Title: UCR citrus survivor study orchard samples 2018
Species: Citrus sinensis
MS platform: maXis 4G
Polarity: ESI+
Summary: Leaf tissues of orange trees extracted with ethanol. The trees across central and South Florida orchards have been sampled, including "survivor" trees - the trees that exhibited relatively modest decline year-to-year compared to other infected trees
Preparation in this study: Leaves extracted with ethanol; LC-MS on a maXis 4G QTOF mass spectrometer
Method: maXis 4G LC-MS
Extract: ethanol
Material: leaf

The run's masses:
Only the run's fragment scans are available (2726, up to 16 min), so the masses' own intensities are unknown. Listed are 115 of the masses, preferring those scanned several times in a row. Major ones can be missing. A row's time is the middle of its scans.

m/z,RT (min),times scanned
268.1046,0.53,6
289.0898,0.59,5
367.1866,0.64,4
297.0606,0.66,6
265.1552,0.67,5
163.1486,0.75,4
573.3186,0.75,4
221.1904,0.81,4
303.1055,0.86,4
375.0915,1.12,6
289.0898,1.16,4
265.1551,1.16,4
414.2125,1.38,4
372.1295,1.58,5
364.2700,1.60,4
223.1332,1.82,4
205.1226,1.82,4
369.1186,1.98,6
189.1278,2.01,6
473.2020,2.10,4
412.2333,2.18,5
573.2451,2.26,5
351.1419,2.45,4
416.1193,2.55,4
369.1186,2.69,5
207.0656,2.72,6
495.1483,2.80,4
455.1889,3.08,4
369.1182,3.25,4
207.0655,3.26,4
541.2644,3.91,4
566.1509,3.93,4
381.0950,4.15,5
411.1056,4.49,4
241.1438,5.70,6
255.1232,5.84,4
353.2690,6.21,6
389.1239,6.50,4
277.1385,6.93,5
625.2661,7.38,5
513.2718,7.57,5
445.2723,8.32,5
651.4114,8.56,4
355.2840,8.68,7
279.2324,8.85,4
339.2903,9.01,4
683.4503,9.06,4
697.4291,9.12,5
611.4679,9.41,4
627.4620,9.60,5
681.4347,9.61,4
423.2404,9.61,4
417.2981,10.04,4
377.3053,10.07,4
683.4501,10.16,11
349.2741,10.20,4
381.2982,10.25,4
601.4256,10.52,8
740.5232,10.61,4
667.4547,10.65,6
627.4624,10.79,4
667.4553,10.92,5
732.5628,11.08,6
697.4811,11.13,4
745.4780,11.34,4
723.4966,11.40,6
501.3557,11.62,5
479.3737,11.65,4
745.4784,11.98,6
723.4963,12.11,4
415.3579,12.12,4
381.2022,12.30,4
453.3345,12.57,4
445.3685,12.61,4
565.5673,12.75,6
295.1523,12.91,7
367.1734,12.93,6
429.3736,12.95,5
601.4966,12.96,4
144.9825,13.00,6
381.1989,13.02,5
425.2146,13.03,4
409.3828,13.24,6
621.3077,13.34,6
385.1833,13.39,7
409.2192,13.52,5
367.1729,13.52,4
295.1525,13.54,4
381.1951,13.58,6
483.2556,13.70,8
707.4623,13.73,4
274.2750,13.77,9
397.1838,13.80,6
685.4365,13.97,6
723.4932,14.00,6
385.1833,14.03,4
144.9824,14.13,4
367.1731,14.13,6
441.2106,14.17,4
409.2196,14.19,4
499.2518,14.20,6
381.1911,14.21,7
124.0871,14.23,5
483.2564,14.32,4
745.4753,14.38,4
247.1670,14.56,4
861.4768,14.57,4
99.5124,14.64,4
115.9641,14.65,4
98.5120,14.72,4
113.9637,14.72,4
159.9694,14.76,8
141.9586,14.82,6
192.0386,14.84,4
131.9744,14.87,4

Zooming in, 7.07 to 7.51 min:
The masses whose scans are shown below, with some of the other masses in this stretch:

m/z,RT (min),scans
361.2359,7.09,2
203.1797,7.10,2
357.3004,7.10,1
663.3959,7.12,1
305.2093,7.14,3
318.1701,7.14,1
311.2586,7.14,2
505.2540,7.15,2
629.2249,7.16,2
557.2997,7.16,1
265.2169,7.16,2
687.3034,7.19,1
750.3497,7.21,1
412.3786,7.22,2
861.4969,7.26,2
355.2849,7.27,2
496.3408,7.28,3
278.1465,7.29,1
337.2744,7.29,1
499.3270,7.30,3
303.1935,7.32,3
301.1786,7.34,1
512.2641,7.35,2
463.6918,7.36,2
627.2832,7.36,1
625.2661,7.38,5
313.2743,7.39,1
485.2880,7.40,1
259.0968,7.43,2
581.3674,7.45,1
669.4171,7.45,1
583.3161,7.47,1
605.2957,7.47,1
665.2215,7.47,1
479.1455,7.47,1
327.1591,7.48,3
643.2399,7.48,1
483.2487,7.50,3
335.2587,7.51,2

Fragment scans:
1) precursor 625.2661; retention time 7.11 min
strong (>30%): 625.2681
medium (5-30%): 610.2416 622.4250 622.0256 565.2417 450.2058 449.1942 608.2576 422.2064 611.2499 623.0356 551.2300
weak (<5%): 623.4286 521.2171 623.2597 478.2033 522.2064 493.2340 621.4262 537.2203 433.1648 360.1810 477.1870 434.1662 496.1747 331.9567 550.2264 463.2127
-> The ion is C35H37N4O7+. A better scan would help confirm this.
Peaks:
  360.1810: C20H26NO5+
  422.2064: C24H28N3O4+
  434.1662: C33H22O+•
  449.1942: C25H27N3O5+•
  450.2058: C30H28NO3+
  463.2127: C29H27N4O2+
  478.2033: C31H28NO4+
  493.2340: C28H33N2O6+
  521.2171: C31H29N4O4+
  522.2064: C34H26N4O2+•
  551.2300: C32H31N4O5+ (C3H6O2 lost)
  610.2416: C34H34N4O7+•
  611.2499: C34H35N4O7+ (CH2 lost)
  625.2681: C35H37N4O7+ precursor

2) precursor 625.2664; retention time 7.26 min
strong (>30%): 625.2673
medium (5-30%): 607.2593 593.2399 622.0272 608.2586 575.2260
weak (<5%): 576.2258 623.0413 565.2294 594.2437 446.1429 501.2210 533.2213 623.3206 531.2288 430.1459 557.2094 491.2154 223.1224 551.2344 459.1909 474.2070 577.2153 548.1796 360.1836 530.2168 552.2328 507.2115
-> C35H37N4O7+; most likely C35H36N4O7 as [M+H]+. No structure assigned.

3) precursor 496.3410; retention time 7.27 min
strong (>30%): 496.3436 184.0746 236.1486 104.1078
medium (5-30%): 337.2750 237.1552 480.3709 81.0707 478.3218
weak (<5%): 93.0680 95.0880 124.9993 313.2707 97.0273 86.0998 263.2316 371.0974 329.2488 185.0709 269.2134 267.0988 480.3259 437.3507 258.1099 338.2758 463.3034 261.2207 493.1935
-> Lipid: LPC 16:0 (C24H50NO7P, [M+H]+).
Peaks:
  81.0707: C6H9+
  104.1078: C5H14NO+
  124.9993: C2H6O4P+
  329.2488: C22H33O2+
  337.2750: C21H37O3+
  496.3436: C24H51NO7P+ precursor

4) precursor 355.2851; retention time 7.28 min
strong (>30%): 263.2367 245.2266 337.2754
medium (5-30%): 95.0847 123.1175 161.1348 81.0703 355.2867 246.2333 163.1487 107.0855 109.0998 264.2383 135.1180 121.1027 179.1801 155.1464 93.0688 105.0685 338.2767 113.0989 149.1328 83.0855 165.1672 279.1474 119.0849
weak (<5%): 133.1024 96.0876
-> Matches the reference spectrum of MG 18:2: C21H38O4, ion [M+H]+. Belongs to monoacylglycerol.
Peaks:
  81.0703: C6H9+
  83.0855: C6H11+
  95.0847: C7H11+
  107.0855: C8H11+
  119.0849: C9H11+
  123.1175: C9H15+
  135.1180: C10H15+
  149.1328: C11H17+
  163.1487: C12H19+
  179.1801: C13H23+
  245.2266: C18H29+
  263.2367: C18H31O+ (C3H8O3 lost)
  337.2754: C21H37O3+ (H2O lost)
  355.2867: C21H39O4+ precursor

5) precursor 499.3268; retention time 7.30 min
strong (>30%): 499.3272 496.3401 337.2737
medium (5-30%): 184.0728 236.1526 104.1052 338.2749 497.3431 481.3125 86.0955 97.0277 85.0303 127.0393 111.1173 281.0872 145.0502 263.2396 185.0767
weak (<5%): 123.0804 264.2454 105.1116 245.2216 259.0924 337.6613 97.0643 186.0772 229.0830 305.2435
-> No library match. No formula scored well. Losses from the precursor: C6H10O5 to 337.2737. Fragments with one fitting formula: 127.0393 C6H7O3+, 123.0804 C8H11O+, 111.1173 C8H15+.

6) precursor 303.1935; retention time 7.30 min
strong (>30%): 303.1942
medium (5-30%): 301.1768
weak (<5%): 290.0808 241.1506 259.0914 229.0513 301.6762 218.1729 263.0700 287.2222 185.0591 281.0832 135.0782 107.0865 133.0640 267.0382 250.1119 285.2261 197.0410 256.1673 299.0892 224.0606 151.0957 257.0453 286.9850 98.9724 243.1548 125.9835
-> Best ion formula, uncertain: C17H28NaO3+. A better scan would help confirm this.

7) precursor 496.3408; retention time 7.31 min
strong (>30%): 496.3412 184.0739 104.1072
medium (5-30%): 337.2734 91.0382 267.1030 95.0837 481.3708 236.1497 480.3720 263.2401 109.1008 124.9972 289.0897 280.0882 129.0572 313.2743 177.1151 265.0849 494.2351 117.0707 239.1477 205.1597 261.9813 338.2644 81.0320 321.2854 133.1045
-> Level 3: LPC 16:0 | C24H50NO7P | [M+H]+.
Peaks:
  91.0382: C3H7O3+
  104.1072: C5H14NO+
  109.1008: C8H13+
  117.0707: C9H9+
  129.0572: C9H7N+•
  177.1151: C11H15NO+•
  184.0739: C5H15NO4P+
  205.1597: C14H21O+
  313.2743: C19H37O3+
  337.2734: C21H37O3+
  496.3412: C24H51NO7P+ precursor

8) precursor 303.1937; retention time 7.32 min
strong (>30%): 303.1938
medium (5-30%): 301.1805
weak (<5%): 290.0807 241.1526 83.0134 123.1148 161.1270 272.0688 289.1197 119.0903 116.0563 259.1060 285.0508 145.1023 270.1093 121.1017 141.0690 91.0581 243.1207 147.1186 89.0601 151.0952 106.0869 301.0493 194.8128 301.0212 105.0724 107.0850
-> Best ion formula, uncertain: C17H28NaO3+. A better scan would help confirm this.

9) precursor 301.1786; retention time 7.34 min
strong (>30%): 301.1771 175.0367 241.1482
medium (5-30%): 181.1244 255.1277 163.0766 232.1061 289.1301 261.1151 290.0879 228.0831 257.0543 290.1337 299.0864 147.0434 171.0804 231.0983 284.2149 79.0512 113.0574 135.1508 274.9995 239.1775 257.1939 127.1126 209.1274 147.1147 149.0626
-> Best ion formula, uncertain: C17H26NaO3+. A better scan would help confirm this.

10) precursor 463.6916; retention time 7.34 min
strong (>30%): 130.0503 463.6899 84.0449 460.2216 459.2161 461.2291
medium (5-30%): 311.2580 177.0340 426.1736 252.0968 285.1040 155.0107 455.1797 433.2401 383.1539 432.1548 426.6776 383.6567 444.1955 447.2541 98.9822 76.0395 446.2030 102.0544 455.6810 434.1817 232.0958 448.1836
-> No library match. No formula scored well. Fragments with one fitting formula: 130.0503 C5H8NO3+, 84.0449 C4H6NO+, 76.0395 C2H6NO2+.

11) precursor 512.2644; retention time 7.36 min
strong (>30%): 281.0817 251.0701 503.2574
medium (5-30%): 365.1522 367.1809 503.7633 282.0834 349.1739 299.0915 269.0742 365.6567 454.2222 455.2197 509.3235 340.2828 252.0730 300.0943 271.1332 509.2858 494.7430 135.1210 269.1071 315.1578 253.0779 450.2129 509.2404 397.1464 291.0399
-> Best ion formula, uncertain: C29H38NO7+.
Peaks:
  251.0701: C16H11O3+
  271.1332: C17H19O3+
  281.0817: C17H13O4+
  299.0915: C17H15O5+
  454.2222: C26H32NO6+ (C3H6O lost)

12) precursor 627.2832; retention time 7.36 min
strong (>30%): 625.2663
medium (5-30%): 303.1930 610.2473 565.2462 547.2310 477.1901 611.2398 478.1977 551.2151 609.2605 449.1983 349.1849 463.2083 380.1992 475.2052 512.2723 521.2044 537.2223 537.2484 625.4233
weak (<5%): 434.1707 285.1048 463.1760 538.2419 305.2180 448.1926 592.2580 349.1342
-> Best ion formula, uncertain: C35H39N4O7+. A better scan would help confirm this.

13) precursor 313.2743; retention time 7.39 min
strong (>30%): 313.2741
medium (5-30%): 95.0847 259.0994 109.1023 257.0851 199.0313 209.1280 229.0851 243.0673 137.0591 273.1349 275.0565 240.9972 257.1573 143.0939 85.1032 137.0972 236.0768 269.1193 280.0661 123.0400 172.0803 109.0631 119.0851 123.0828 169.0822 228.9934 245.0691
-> Best ion formula, uncertain: C19H37O3+. A better scan would help confirm this.

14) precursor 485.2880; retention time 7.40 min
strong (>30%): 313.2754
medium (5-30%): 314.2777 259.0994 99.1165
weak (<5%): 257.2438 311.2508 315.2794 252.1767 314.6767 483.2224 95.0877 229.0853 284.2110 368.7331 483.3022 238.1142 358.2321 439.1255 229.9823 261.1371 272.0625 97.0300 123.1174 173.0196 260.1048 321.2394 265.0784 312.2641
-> The ion is C22H46O9P+.

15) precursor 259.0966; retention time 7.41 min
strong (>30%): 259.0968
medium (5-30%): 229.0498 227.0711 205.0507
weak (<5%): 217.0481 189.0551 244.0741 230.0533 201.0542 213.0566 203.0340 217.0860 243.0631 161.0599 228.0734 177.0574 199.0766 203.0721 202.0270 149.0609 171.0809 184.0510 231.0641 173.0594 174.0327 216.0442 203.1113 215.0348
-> The ion is C15H15O4+. Class: Coumarins and derivatives. Possibly formed in the source.
Peaks:
  149.0609: C9H9O2+
  161.0599: C10H9O2+ (C5H6O2 lost)
  171.0809: C12H11O+ (C3H4O3 lost)
  173.0594: C11H9O2+ (C4H6O2 lost)
  189.0551: C11H9O3+ (C4H6O lost)
  201.0542: C12H9O3+ (C3H6O lost)
  203.0340: C11H7O4+ (C4H8 lost)
  205.0507: C11H9O4+ (C4H6 lost)
  215.0348: C12H7O4+ (C3H8 lost)
  217.0860: C13H13O3+ (C2H2O lost)
  227.0711: C14H11O3+ (CH4O lost)
  229.0498: C13H9O4+ (C2H6 lost)
  244.0741: C14H12O4+•
  259.0968: C15H15O4+ precursor

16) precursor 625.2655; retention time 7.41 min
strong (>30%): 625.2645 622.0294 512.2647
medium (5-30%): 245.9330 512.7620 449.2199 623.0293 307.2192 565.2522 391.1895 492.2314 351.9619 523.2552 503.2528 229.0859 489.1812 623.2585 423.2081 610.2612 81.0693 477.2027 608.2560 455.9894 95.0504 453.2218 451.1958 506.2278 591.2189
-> Best ion formula, uncertain: C35H37N4O7+. A better scan would help confirm this.

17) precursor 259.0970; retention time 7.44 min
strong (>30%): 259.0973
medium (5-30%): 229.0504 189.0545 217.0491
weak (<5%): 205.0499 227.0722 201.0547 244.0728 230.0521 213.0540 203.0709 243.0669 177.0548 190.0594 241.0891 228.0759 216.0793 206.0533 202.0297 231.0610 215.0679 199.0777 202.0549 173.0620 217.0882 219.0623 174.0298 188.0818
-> The ion is C15H15O4+. Class: Coumarins and derivatives. Possibly formed in the source.
Peaks:
  177.0548: C10H9O3+ (C5H6O lost)
  189.0545: C11H9O3+ (C4H6O lost)
  201.0547: C12H9O3+ (C3H6O lost)
  203.0709: C12H11O3+ (C3H4O lost)
  205.0499: C11H9O4+ (C4H6 lost)
  213.0540: C13H9O3+ (C2H6O lost)
  217.0491: C12H9O4+ (C3H6 lost)
  229.0504: C13H9O4+ (C2H6 lost)
  244.0728: C14H12O4+•
  259.0973: C15H15O4+ precursor

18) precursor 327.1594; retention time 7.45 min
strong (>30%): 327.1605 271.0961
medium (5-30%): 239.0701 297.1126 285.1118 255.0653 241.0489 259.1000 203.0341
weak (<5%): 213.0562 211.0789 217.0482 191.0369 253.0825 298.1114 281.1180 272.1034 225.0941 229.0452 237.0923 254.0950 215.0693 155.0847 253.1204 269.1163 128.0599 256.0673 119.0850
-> C20H23O4+; most likely C20H22O4 as [M+H]+. No structure assigned.
Structure candidates for C20H22O4 [M+H]+, most likely first:
  Dentatin, C=CC(C)(C)c1c2c(c(OC)c3ccc(=O)oc13)C=CC(C)(C)O2 (0.29)
  C=CC(C)(C)c1c(OC)c2c(c3ccc(=O)oc13)OC(C)(C)C=C2 (0.17)
  something else (0.54)
Peaks:
  119.0850: C9H11+
  155.0847: C12H11+
  203.0341: C11H7O4+
  239.0701: C15H11O3+ (C5H12O lost)
  241.0489: C14H9O4+ (C6H14 lost)
  255.0653: C15H11O4+ (C5H12 lost)
  271.0961: C16H15O4+ (C4H8 lost)
  281.1180: C18H17O3+ (C2H6O lost)
  285.1118: C17H17O4+ (C3H6 lost)
  297.1126: C18H17O4+ (C2H6 lost)
  327.1605: C20H23O4+ precursor

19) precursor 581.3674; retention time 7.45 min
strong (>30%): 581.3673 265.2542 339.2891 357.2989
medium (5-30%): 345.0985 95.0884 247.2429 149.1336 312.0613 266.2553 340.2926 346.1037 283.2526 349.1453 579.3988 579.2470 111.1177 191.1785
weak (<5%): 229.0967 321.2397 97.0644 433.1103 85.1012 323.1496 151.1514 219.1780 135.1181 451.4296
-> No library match. No formula scored well. Fragments with one fitting formula: 85.1012 C6H13+.

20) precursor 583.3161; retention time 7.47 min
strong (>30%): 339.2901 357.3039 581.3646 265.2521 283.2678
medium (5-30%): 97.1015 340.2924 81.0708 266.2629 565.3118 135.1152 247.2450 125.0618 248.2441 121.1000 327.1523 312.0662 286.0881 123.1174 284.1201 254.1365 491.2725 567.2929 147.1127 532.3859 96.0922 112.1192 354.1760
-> Tentatively the lipid SQMG 18:1 (C27H50O11S, [M+H]+).

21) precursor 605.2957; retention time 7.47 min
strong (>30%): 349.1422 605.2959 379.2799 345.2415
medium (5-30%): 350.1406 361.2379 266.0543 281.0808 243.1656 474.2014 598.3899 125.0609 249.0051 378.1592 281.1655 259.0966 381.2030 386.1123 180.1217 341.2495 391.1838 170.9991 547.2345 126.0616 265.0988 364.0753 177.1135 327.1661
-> Appears at about the same time as scan 20, and together they fit one molecule, C27H50O11S, as [M+H]+ there and [M+Na]+ here. The ion is then C27H50NaO11S+.

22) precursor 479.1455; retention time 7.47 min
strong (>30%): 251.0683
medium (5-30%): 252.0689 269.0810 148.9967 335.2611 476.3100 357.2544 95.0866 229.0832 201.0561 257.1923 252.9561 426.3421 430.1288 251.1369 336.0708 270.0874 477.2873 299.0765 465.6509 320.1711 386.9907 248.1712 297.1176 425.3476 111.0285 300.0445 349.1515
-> Best ion formula, uncertain: C28H24NaO6+. A better scan would help confirm this.
Peaks:
  95.0866: C7H11+
  111.0285: C2H7O5+
  229.0832: C12H14NaO3+
  251.0683: C14H12NaO3+
  269.0810: C16H13O4+

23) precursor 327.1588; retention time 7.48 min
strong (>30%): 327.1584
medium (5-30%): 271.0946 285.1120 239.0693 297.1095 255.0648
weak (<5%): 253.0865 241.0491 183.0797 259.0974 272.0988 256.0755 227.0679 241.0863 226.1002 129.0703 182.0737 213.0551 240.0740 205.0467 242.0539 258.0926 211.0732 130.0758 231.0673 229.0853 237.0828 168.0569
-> C20H23O4+; most likely C20H22O4 as [M+H]+. No structure assigned.

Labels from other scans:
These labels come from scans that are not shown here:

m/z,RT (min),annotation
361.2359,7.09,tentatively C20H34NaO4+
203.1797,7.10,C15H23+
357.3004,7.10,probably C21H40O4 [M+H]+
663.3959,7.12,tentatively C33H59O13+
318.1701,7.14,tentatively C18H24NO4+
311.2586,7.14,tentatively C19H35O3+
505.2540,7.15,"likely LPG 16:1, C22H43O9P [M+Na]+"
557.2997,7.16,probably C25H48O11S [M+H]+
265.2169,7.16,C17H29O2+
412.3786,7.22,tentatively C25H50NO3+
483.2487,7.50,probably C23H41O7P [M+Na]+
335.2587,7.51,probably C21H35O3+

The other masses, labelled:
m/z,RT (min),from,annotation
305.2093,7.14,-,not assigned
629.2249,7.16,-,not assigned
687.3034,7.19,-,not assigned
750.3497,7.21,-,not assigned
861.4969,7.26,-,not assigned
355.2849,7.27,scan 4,"putatively MG 18:2, C21H38O4 [M+H]+"
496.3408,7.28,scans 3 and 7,"LPC 16:0, C24H50NO7P [M+H]+"
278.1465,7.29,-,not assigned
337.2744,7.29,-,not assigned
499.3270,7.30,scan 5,not assigned
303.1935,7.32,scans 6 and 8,tentatively C17H28NaO3+
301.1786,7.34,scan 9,tentatively C17H26NaO3+
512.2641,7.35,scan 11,tentatively C29H38NO7+
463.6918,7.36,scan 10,not assigned
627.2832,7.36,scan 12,tentatively C35H39N4O7+
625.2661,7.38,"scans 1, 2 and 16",probably C35H36N4O7 [M+H]+
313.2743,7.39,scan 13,tentatively C19H37O3+
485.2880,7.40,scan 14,probably C22H46O9P+
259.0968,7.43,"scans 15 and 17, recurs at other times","C15H15O4+ (perhaps background, or a peak's tail)"
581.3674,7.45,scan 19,not assigned
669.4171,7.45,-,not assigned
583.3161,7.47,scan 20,"tentatively SQMG 18:1, C27H50O11S [M+H]+"
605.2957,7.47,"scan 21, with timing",probably [M+Na]+ of the molecule that gives 583.3161 (tentatively SQMG 18:1)
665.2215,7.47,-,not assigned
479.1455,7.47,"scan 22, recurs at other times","tentatively C28H24NaO6+ (perhaps background, or a peak's tail)"
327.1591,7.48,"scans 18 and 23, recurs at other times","probably C20H22O4 [M+H]+ (perhaps background, or a peak's tail)"
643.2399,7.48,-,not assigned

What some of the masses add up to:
- At 7.47 min, 2 masses probably come from one molecule, tentatively SQMG 18:1 (C27H50O11S): 583.3161 [M+H]+ and 605.2957 [M+Na]+.